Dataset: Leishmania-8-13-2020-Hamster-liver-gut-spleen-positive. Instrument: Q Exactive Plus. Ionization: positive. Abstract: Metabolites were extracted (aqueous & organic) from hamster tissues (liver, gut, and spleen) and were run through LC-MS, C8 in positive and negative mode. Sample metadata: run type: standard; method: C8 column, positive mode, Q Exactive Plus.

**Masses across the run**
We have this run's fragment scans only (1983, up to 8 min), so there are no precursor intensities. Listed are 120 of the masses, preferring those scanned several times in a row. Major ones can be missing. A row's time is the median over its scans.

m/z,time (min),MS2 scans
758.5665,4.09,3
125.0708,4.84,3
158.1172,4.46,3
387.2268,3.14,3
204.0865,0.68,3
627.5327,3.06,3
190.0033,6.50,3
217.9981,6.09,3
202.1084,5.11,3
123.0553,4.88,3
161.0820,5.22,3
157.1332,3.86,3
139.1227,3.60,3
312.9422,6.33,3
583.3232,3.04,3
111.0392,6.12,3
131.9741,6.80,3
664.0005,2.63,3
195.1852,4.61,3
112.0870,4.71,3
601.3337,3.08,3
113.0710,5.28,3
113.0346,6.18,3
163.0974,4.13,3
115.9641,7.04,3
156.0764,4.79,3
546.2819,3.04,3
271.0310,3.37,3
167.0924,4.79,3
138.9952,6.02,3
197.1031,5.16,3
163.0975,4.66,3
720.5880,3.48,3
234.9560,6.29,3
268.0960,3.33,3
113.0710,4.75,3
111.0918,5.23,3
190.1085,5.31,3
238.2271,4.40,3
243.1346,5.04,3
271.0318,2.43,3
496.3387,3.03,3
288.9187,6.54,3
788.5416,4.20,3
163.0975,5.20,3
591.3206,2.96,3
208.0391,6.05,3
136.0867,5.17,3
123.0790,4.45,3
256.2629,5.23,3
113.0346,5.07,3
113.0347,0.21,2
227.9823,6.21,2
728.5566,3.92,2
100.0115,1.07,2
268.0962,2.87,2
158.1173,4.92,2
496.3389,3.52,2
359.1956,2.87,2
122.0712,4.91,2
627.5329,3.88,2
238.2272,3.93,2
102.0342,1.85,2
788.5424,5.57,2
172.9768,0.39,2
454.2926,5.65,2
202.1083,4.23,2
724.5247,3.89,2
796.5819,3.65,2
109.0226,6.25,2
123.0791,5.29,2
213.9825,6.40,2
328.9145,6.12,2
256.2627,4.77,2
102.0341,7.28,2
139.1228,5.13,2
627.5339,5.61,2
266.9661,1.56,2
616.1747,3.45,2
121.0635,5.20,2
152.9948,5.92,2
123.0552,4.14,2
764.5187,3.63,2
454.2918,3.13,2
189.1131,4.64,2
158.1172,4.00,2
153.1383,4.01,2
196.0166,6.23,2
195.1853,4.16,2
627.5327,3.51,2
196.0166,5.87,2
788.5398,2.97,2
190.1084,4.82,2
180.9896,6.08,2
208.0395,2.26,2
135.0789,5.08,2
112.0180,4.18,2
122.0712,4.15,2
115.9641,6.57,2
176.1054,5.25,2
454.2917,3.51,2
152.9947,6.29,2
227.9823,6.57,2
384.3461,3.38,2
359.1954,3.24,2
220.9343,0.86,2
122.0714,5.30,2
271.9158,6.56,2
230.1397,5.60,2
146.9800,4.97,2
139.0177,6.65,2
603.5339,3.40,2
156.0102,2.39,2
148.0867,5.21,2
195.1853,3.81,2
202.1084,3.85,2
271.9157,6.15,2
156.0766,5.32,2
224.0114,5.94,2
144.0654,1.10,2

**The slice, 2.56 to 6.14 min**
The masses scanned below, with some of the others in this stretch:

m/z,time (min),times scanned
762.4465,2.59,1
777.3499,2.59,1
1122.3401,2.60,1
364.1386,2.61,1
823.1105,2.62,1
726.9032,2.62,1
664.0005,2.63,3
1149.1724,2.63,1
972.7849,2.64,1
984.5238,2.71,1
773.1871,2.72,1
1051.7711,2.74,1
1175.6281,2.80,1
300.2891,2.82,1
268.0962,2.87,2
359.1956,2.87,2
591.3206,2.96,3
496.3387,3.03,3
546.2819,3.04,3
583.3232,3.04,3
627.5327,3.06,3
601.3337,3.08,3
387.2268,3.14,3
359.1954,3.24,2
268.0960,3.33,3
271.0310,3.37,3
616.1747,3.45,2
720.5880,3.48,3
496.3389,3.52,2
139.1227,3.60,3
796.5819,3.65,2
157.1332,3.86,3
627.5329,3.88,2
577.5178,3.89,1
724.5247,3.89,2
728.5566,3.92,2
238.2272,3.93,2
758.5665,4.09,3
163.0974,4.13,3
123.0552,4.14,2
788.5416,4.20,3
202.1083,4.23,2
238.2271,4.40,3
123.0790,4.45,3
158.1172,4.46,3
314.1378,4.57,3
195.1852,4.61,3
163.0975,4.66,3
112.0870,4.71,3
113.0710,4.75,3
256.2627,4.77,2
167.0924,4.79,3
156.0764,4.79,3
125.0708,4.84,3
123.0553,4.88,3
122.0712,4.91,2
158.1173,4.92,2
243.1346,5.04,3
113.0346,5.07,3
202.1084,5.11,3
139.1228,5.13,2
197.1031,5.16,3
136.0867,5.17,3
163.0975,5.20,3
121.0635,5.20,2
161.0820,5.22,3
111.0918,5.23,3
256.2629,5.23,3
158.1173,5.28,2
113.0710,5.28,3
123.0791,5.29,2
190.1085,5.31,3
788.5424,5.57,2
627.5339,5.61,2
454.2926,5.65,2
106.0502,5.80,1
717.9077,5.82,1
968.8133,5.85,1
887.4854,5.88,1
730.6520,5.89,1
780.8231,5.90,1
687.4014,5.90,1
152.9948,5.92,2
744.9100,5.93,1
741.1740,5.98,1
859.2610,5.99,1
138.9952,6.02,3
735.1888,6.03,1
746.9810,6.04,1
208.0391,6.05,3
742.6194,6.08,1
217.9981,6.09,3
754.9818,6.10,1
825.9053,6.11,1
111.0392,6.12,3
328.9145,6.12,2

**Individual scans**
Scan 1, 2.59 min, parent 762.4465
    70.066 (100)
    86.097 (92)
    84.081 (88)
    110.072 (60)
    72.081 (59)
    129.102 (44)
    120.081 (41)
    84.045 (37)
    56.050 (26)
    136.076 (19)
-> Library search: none. No formula scored well. Low-mass fragments fit 136.076 C8H10NO+, 129.102 C6H13N2O+, 120.081 C8H10N+, 110.072 C5H8N3+, 86.097 C5H12N+, 84.081 C5H10N+, 84.045 C4H6NO+, 72.081 C4H10N+, 70.066 C4H8N+, 56.050 C3H6N+. Commonly read as 136.076 (tyrosine immonium), 120.081 (phenylalanine immonium), 110.072 (histidine immonium), though other structures fit.

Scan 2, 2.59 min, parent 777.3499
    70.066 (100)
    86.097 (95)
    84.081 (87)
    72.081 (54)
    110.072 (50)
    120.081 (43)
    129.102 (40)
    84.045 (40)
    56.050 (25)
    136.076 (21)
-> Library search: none. No formula scored well. Low-mass fragments fit 136.076 C8H10NO+, 120.081 C8H10N+, 110.072 C5H8N3+, 86.097 C5H12N+, 84.081 C5H10N+, 84.045 C4H6NO+, 72.081 C4H10N+, 70.066 C4H8N+, 56.050 C3H6N+. Commonly read as 136.076 (tyrosine immonium), 120.081 (phenylalanine immonium), 110.072 (histidine immonium), though other structures fit.

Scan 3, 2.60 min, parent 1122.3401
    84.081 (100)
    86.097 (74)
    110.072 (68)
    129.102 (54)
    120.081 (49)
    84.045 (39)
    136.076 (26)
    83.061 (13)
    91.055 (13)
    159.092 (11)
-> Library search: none. No formula scored well. Low-mass fragments fit 159.092 C10H11N2+, 136.076 C8H10NO+, 129.102 C6H13N2O+, 120.081 C8H10N+, 110.072 C5H8N3+, 91.055 C7H7+, 86.097 C5H12N+, 84.081 C5H10N+, 84.045 C4H6NO+, 83.061 C4H7N2+. Commonly read as 136.076 (tyrosine immonium), 120.081 (phenylalanine immonium), 110.072 (histidine immonium), though other structures fit.

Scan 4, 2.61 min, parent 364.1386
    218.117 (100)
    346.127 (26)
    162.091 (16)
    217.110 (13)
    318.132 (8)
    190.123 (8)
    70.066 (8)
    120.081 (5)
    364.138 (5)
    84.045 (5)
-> Ion C18H22NO7+, likely [M+H]+ of C18H21NO7; structure open. (p = 0.71).
Annotated peaks: 364.138 C18H22NO7+ precursor; 218.117 C13H16NO2+; 217.110 C13H15NO2+•; 190.123 C12H16NO+; 162.091 C10H12NO+; 120.081 C8H10N+; 84.045 C4H6NO+; 70.066 C4H8N+

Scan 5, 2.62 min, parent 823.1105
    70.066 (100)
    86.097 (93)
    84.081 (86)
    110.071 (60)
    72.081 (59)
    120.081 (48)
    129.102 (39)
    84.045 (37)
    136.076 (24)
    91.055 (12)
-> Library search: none. No formula scored well. Low-mass fragments fit 136.076 C8H10NO+, 129.102 C6H13N2O+, 120.081 C8H10N+, 110.071 C5H8N3+, 91.055 C7H7+, 86.097 C5H12N+, 84.081 C5H10N+, 84.045 C4H6NO+, 72.081 C4H10N+, 70.066 C4H8N+. Commonly read as 136.076 (tyrosine immonium), 120.081 (phenylalanine immonium), 110.071 (histidine immonium), though other structures fit.

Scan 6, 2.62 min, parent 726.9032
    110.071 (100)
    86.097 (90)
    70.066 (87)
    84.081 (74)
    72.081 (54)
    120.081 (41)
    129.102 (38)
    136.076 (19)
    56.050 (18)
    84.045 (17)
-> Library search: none. No formula scored well. Low-mass fragments fit 136.076 C8H10NO+, 129.102 C6H13N2O+, 120.081 C8H10N+, 110.071 C5H8N3+, 86.097 C5H12N+, 84.081 C5H10N+, 84.045 C4H6NO+, 72.081 C4H10N+, 70.066 C4H8N+, 56.050 C3H6N+. Commonly read as 136.076 (tyrosine immonium), 120.081 (phenylalanine immonium), 110.071 (histidine immonium), though other structures fit.

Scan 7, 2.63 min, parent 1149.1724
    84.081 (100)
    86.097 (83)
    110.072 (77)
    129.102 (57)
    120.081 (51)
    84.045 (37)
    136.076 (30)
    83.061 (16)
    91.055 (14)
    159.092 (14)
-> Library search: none. No formula scored well. Low-mass fragments fit 159.092 C10H11N2+, 136.076 C8H10NO+, 129.102 C6H13N2O+, 120.081 C8H10N+, 110.072 C5H8N3+, 91.055 C7H7+, 86.097 C5H12N+, 84.081 C5H10N+, 84.045 C4H6NO+, 83.061 C4H7N2+. Commonly read as 136.076 (tyrosine immonium), 120.081 (phenylalanine immonium), 110.072 (histidine immonium), though other structures fit.

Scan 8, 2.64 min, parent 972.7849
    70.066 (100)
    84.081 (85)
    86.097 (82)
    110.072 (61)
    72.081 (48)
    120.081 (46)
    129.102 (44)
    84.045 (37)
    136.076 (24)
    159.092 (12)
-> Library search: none. No formula scored well. Low-mass fragments fit 159.092 C10H11N2+, 136.076 C8H10NO+, 129.102 C6H13N2O+, 120.081 C8H10N+, 110.072 C5H8N3+, 86.097 C5H12N+, 84.081 C5H10N+, 84.045 C4H6NO+, 72.081 C4H10N+, 70.066 C4H8N+. Commonly read as 136.076 (tyrosine immonium), 120.081 (phenylalanine immonium), 110.072 (histidine immonium), though other structures fit.

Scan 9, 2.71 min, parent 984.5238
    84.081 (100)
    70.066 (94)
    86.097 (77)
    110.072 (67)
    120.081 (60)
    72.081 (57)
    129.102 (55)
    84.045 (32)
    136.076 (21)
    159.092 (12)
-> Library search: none. No formula scored well. Low-mass fragments fit 159.092 C10H11N2+, 136.076 C8H10NO+, 129.102 C6H13N2O+, 120.081 C8H10N+, 110.072 C5H8N3+, 86.097 C5H12N+, 84.081 C5H10N+, 84.045 C4H6NO+, 72.081 C4H10N+, 70.066 C4H8N+. Commonly read as 136.076 (tyrosine immonium), 120.081 (phenylalanine immonium), 110.072 (histidine immonium), though other structures fit.

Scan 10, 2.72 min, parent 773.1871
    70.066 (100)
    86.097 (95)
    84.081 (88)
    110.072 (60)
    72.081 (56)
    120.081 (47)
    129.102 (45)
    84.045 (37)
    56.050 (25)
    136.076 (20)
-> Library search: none. No formula scored well. Low-mass fragments fit 136.076 C8H10NO+, 129.102 C6H13N2O+, 120.081 C8H10N+, 110.072 C5H8N3+, 86.097 C5H12N+, 84.081 C5H10N+, 84.045 C4H6NO+, 72.081 C4H10N+, 70.066 C4H8N+, 56.050 C3H6N+. Commonly read as 136.076 (tyrosine immonium), 120.081 (phenylalanine immonium), 110.072 (histidine immonium), though other structures fit.

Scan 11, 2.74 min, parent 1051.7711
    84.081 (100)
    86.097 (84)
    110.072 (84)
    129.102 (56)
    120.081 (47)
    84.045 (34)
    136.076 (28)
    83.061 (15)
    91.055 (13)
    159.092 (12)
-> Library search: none. No formula scored well. Low-mass fragments fit 159.092 C10H11N2+, 136.076 C8H10NO+, 129.102 C6H13N2O+, 120.081 C8H10N+, 110.072 C5H8N3+, 91.055 C7H7+, 86.097 C5H12N+, 84.081 C5H10N+, 84.045 C4H6NO+, 83.061 C4H7N2+. Commonly read as 136.076 (tyrosine immonium), 120.081 (phenylalanine immonium), 110.072 (histidine immonium), though other structures fit.

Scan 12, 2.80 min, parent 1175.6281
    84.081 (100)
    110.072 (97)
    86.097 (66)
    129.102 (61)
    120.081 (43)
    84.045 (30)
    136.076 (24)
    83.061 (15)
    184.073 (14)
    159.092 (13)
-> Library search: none. No formula scored well. Low-mass fragments fit 159.092 C10H11N2+, 136.076 C8H10NO+, 129.102 C6H13N2O+, 120.081 C8H10N+, 110.072 C5H8N3+, 86.097 C5H12N+, 84.081 C5H10N+, 84.045 C4H6NO+, 83.061 C4H7N2+. Commonly read as 136.076 (tyrosine immonium), 120.081 (phenylalanine immonium), 110.072 (histidine immonium), though other structures fit.

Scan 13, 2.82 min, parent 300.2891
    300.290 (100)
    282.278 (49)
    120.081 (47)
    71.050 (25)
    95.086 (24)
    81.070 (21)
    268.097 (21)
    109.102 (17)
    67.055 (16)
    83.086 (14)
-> Ion C18H38NO2+, likely [M+H]+ of C18H37NO2; structure open. (p = 0.82).
Annotated peaks: 300.290 C18H38NO2+ precursor; 109.102 C8H13+; 95.086 C7H11+; 83.086 C6H11+; 81.070 C6H9+; 71.050 C4H7O+; 67.055 C5H7+

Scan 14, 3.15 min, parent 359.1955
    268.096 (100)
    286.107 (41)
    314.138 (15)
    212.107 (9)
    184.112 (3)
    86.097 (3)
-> Tentative composition C20H27N2O4+. Much of the strong signal is not assigned to this ion.

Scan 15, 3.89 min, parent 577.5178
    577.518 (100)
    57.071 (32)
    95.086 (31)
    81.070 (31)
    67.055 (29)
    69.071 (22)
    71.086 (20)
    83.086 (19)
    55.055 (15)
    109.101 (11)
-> Composition C37H69O4+; not identified further. (p = 1.00). Class: Glycerolipids.
Annotated peaks: 577.518 C37H69O4+ precursor; 109.101 C8H13+; 95.086 C7H11+; 83.086 C6H11+; 81.070 C6H9+; 71.086 C5H11+; 69.071 C5H9+; 67.055 C5H7+; 57.071 C4H9+; 55.055 C4H7+

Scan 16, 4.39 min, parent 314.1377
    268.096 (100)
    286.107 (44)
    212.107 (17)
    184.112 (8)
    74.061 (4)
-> C18H19NO4, seen as [M+H]+; assigned to Coumarin 314, CCOC(=O)c1cc2cc3c4c(c2oc1=O)CCCN4CCC3.

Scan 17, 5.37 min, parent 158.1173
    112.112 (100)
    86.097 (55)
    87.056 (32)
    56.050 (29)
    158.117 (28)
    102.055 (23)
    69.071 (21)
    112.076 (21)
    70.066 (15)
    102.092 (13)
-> Ion C8H16NO2+, likely [M+H]+ of C8H15NO2; structure open. (p = 0.86).
Annotated peaks: 158.117 C8H16NO2+ precursor; 112.112 C7H14N+ loss of CH2O2; 112.076 C6H10NO+ loss of C2H6O; 102.092 C5H12NO+ loss of C3H4O; 102.055 C4H8NO2+ loss of C4H8; 86.097 C5H12N+ loss of C3H4O2; 70.066 C4H8N+ loss of C4H8O2; 69.071 C5H9+ loss of C3H7NO2; 56.050 C3H6N+
Possible structures for C8H15NO2 [M+H]+ (probability): 13% 2-(ethenylamino)-4-methylpentanoic acid, C=CNC(CC(C)C)C(=O)O; 4% 2-methyl-4-(2-methylpropyl)-1,3-oxazolidin-5-one, CC(C)CC1NC(C)OC1=O; 83% other

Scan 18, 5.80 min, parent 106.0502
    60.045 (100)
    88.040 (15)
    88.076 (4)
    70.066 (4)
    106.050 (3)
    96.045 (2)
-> [M+H]+ of C3H7NO3, probably SERINE, NC(CO)C(=O)O. (p = 0.84).
Annotated peaks: 106.050 C3H8NO3+ precursor; 88.040 C3H6NO2+ loss of H2O; 60.045 C2H6NO+ loss of CH2O2
Possible structures for C3H7NO3 [M+H]+ (probability): 84% SERINE, NC(CO)C(=O)O; 16% other

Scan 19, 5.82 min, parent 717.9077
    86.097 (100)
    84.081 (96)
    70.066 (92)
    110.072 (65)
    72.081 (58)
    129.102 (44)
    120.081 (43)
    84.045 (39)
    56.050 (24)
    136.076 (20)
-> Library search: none. No formula scored well. Low-mass fragments fit 136.076 C8H10NO+, 129.102 C6H13N2O+, 120.081 C8H10N+, 110.072 C5H8N3+, 86.097 C5H12N+, 84.081 C5H10N+, 84.045 C4H6NO+, 72.081 C4H10N+, 70.066 C4H8N+, 56.050 C3H6N+. Commonly read as 136.076 (tyrosine immonium), 120.081 (phenylalanine immonium), 110.072 (histidine immonium), though other structures fit.

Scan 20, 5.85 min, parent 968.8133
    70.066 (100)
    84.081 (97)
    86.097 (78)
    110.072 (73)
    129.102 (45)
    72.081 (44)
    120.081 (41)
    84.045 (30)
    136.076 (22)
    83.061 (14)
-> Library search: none. No formula scored well. Low-mass fragments fit 136.076 C8H10NO+, 129.102 C6H13N2O+, 120.081 C8H10N+, 110.072 C5H8N3+, 86.097 C5H12N+, 84.081 C5H10N+, 84.045 C4H6NO+, 83.061 C4H7N2+, 72.081 C4H10N+, 70.066 C4H8N+. Commonly read as 136.076 (tyrosine immonium), 120.081 (phenylalanine immonium), 110.072 (histidine immonium), though other structures fit.

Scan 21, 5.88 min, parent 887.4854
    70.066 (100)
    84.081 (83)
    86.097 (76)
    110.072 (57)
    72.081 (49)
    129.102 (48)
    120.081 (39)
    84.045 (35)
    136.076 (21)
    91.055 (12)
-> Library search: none. No formula scored well. Low-mass fragments fit 136.076 C8H10NO+, 129.102 C6H13N2O+, 120.081 C8H10N+, 110.072 C5H8N3+, 91.055 C7H7+, 86.097 C5H12N+, 84.081 C5H10N+, 84.045 C4H6NO+, 72.081 C4H10N+, 70.066 C4H8N+. Commonly read as 136.076 (tyrosine immonium), 120.081 (phenylalanine immonium), 110.072 (histidine immonium), though other structures fit.

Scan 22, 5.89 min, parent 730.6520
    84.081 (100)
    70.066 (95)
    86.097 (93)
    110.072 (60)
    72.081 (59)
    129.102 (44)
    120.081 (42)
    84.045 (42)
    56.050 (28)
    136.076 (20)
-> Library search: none. No formula scored well. Low-mass fragments fit 136.076 C8H10NO+, 129.102 C6H13N2O+, 120.081 C8H10N+, 110.072 C5H8N3+, 86.097 C5H12N+, 84.081 C5H10N+, 84.045 C4H6NO+, 72.081 C4H10N+, 70.066 C4H8N+, 56.050 C3H6N+. Commonly read as 136.076 (tyrosine immonium), 120.081 (phenylalanine immonium), 110.072 (histidine immonium), though other structures fit.

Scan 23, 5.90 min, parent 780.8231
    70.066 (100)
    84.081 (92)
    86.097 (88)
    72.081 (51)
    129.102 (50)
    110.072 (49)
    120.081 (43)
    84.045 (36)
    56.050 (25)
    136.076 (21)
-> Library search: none. No formula scored well. Low-mass fragments fit 129.102 C6H13N2O+, 120.081 C8H10N+, 110.072 C5H8N3+, 86.097 C5H12N+, 84.081 C5H10N+, 84.045 C4H6NO+, 72.081 C4H10N+, 70.066 C4H8N+, 56.050 C3H6N+. Commonly read as 120.081 (phenylalanine immonium), 110.072 (histidine immonium), 84.081 (lysine or pipecolate immonium), though other structures fit.

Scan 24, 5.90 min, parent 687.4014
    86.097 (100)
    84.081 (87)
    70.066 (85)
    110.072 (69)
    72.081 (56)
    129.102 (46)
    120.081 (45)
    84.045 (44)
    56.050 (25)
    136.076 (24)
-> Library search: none. No formula scored well. Low-mass fragments fit 136.076 C8H10NO+, 129.102 C6H13N2O+, 120.081 C8H10N+, 110.072 C5H8N3+, 86.097 C5H12N+, 84.081 C5H10N+, 84.045 C4H6NO+, 72.081 C4H10N+, 70.066 C4H8N+, 56.050 C3H6N+. Commonly read as 136.076 (tyrosine immonium), 120.081 (phenylalanine immonium), 110.072 (histidine immonium), though other structures fit.

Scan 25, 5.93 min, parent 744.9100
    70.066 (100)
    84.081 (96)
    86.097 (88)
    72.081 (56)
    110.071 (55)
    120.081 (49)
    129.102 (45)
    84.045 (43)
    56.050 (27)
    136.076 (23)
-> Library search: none. No formula scored well. Low-mass fragments fit 136.076 C8H10NO+, 129.102 C6H13N2O+, 120.081 C8H10N+, 110.071 C5H8N3+, 86.097 C5H12N+, 84.081 C5H10N+, 84.045 C4H6NO+, 72.081 C4H10N+, 70.066 C4H8N+, 56.050 C3H6N+. Commonly read as 136.076 (tyrosine immonium), 120.081 (phenylalanine immonium), 110.071 (histidine immonium), though other structures fit.

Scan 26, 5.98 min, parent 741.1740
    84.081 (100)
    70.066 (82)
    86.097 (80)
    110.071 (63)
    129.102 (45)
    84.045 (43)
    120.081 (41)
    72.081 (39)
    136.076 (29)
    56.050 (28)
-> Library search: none. No formula scored well. Low-mass fragments fit 136.076 C8H10NO+, 129.102 C6H13N2O+, 120.081 C8H10N+, 110.071 C5H8N3+, 86.097 C5H12N+, 84.081 C5H10N+, 84.045 C4H6NO+, 72.081 C4H10N+, 70.066 C4H8N+, 56.050 C3H6N+. Commonly read as 136.076 (tyrosine immonium), 120.081 (phenylalanine immonium), 110.071 (histidine immonium), though other structures fit.

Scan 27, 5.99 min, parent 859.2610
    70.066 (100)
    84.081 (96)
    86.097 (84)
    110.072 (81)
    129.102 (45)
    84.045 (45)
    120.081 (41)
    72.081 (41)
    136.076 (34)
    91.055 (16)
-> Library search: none. No formula scored well. Low-mass fragments fit 136.076 C8H10NO+, 129.102 C6H13N2O+, 120.081 C8H10N+, 110.072 C5H8N3+, 91.055 C7H7+, 86.097 C5H12N+, 84.081 C5H10N+, 84.045 C4H6NO+, 72.081 C4H10N+, 70.066 C4H8N+. Commonly read as 136.076 (tyrosine immonium), 120.081 (phenylalanine immonium), 110.072 (histidine immonium), though other structures fit.

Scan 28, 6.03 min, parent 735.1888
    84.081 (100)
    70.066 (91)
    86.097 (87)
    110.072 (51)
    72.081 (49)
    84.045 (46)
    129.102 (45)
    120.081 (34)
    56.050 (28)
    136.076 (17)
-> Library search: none. Candidate ion formulas, none certain: C20H39N4O25+, score 0.08. Low-mass fragments fit 136.076 C8H10NO+, 129.102 C6H13N2O+, 120.081 C8H10N+, 110.072 C5H8N3+, 86.097 C5H12N+, 84.081 C5H10N+, 84.045 C4H6NO+, 72.081 C4H10N+, 70.066 C4H8N+, 56.050 C3H6N+. Commonly read as 136.076 (tyrosine immonium), 120.081 (phenylalanine immonium), 110.072 (histidine immonium), though other structures fit.

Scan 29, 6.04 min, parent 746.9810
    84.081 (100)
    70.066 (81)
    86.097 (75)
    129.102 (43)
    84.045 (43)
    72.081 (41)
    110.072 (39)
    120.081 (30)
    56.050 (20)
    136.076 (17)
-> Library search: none. No formula scored well. Low-mass fragments fit 136.076 C8H10NO+, 129.102 C6H13N2O+, 120.081 C8H10N+, 110.072 C5H8N3+, 86.097 C5H12N+, 84.081 C5H10N+, 84.045 C4H6NO+, 72.081 C4H10N+, 70.066 C4H8N+, 56.050 C3H6N+. Commonly read as 136.076 (tyrosine immonium), 120.081 (phenylalanine immonium), 110.072 (histidine immonium), though other structures fit.

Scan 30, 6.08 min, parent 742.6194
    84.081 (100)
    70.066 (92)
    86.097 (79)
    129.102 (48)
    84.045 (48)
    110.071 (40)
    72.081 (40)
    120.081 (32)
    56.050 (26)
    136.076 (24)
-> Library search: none. No formula scored well. Low-mass fragments fit 129.102 C6H13N2O+, 120.081 C8H10N+, 110.071 C5H8N3+, 86.097 C5H12N+, 84.081 C5H10N+, 84.045 C4H6NO+, 72.081 C4H10N+, 70.066 C4H8N+, 56.050 C3H6N+. Commonly read as 120.081 (phenylalanine immonium), 110.071 (histidine immonium), 86.097 (leucine or isoleucine immonium), though other structures fit.

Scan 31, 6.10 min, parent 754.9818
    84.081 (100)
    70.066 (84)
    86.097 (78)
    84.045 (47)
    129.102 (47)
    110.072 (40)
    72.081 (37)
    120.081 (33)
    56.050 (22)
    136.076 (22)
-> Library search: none. No formula scored well. Low-mass fragments fit 136.076 C8H10NO+, 129.102 C6H13N2O+, 120.081 C8H10N+, 110.072 C5H8N3+, 86.097 C5H12N+, 84.081 C5H10N+, 84.045 C4H6NO+, 72.081 C4H10N+, 70.066 C4H8N+, 56.050 C3H6N+. Commonly read as 136.076 (tyrosine immonium), 120.081 (phenylalanine immonium), 110.072 (histidine immonium), though other structures fit.

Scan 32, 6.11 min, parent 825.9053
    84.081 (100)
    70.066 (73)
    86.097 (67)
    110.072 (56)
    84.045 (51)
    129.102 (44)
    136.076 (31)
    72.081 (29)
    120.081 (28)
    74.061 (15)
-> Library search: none. No formula scored well. Low-mass fragments fit 136.076 C8H10NO+, 129.102 C6H13N2O+, 120.081 C8H10N+, 110.072 C5H8N3+, 86.097 C5H12N+, 84.081 C5H10N+, 84.045 C4H6NO+, 74.061 C3H8NO+, 72.081 C4H10N+, 70.066 C4H8N+. Commonly read as 136.076 (tyrosine immonium), 120.081 (phenylalanine immonium), 110.072 (histidine immonium), though other structures fit.

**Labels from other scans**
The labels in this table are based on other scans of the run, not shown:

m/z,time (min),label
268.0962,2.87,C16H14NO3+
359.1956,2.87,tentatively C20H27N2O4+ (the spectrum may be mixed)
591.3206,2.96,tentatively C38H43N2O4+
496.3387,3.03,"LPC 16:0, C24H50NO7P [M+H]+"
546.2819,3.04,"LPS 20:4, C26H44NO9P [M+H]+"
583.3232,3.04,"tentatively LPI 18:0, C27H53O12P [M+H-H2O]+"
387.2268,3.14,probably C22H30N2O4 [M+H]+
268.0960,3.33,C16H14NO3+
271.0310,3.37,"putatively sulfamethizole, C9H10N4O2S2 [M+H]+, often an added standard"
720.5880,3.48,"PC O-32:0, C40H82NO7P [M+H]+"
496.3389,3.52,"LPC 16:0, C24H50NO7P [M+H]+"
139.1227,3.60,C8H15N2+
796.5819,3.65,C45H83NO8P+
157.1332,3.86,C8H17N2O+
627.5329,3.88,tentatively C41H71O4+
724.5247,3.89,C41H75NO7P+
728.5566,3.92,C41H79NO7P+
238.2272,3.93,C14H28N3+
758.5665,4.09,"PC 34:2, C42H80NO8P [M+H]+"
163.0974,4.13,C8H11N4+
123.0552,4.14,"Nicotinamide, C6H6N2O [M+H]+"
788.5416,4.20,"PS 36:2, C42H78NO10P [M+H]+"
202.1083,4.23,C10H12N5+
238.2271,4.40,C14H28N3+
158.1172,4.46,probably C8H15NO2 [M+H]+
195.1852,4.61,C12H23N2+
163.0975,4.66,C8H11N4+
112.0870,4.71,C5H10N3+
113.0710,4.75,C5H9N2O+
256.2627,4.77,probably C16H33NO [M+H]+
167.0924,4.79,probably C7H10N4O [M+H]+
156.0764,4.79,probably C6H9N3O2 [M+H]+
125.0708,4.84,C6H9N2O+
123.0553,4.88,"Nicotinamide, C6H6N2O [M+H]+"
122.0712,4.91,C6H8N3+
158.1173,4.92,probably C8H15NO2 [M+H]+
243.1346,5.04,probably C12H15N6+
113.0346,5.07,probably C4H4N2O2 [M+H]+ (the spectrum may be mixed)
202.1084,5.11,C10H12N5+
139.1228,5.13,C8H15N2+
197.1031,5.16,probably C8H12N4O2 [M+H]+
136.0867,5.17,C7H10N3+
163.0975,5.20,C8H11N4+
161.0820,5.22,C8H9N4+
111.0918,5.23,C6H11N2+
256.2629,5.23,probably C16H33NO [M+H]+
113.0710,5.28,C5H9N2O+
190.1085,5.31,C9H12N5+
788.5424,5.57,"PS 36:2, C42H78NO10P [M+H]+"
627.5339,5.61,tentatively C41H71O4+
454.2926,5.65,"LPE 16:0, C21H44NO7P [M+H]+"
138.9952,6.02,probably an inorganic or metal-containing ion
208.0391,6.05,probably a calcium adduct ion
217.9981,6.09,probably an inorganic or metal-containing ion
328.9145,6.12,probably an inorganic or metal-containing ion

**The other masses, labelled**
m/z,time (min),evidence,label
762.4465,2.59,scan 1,unlabelled
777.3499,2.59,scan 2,unlabelled
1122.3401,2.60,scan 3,unlabelled
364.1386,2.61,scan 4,probably C18H21NO7 [M+H]+
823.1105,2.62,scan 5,unlabelled
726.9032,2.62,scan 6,unlabelled
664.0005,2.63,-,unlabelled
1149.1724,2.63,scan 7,unlabelled
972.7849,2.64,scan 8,unlabelled
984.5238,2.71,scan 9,unlabelled
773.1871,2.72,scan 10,unlabelled
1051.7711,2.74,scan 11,unlabelled
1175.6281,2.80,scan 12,unlabelled
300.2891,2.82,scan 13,probably C18H37NO2 [M+H]+
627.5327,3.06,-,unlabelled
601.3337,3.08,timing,probably [M+H]+ of the molecule that gives 583.3232 (tentatively LPI 18:0)
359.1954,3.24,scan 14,tentatively C20H27N2O4+ (the spectrum may be mixed)
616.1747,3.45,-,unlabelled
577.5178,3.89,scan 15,C37H69O4+
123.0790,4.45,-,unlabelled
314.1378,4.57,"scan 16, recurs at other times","likely Coumarin 314, C18H19NO4 [M+H]+, usually a lab contaminant (perhaps background, or a peak's tail)"
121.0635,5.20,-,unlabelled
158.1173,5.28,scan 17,probably C8H15NO2 [M+H]+
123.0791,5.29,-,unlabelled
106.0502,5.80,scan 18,"likely SERINE, C3H7NO3 [M+H]+"
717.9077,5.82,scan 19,unlabelled
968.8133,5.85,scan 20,unlabelled
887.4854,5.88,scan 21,unlabelled
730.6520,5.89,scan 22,unlabelled
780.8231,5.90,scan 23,unlabelled
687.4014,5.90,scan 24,unlabelled
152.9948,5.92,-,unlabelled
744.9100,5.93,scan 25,unlabelled
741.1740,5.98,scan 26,unlabelled
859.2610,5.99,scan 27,unlabelled
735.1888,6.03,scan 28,unlabelled
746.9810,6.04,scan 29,unlabelled
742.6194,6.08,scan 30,unlabelled
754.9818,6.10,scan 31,unlabelled
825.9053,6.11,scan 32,unlabelled
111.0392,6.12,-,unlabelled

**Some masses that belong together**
- At 3.04 min, 2 masses probably come from one molecule, tentatively LPI 18:0 (C27H53O12P): 583.3232 [M+H-H2O]+ and 601.3337 [M+H]+.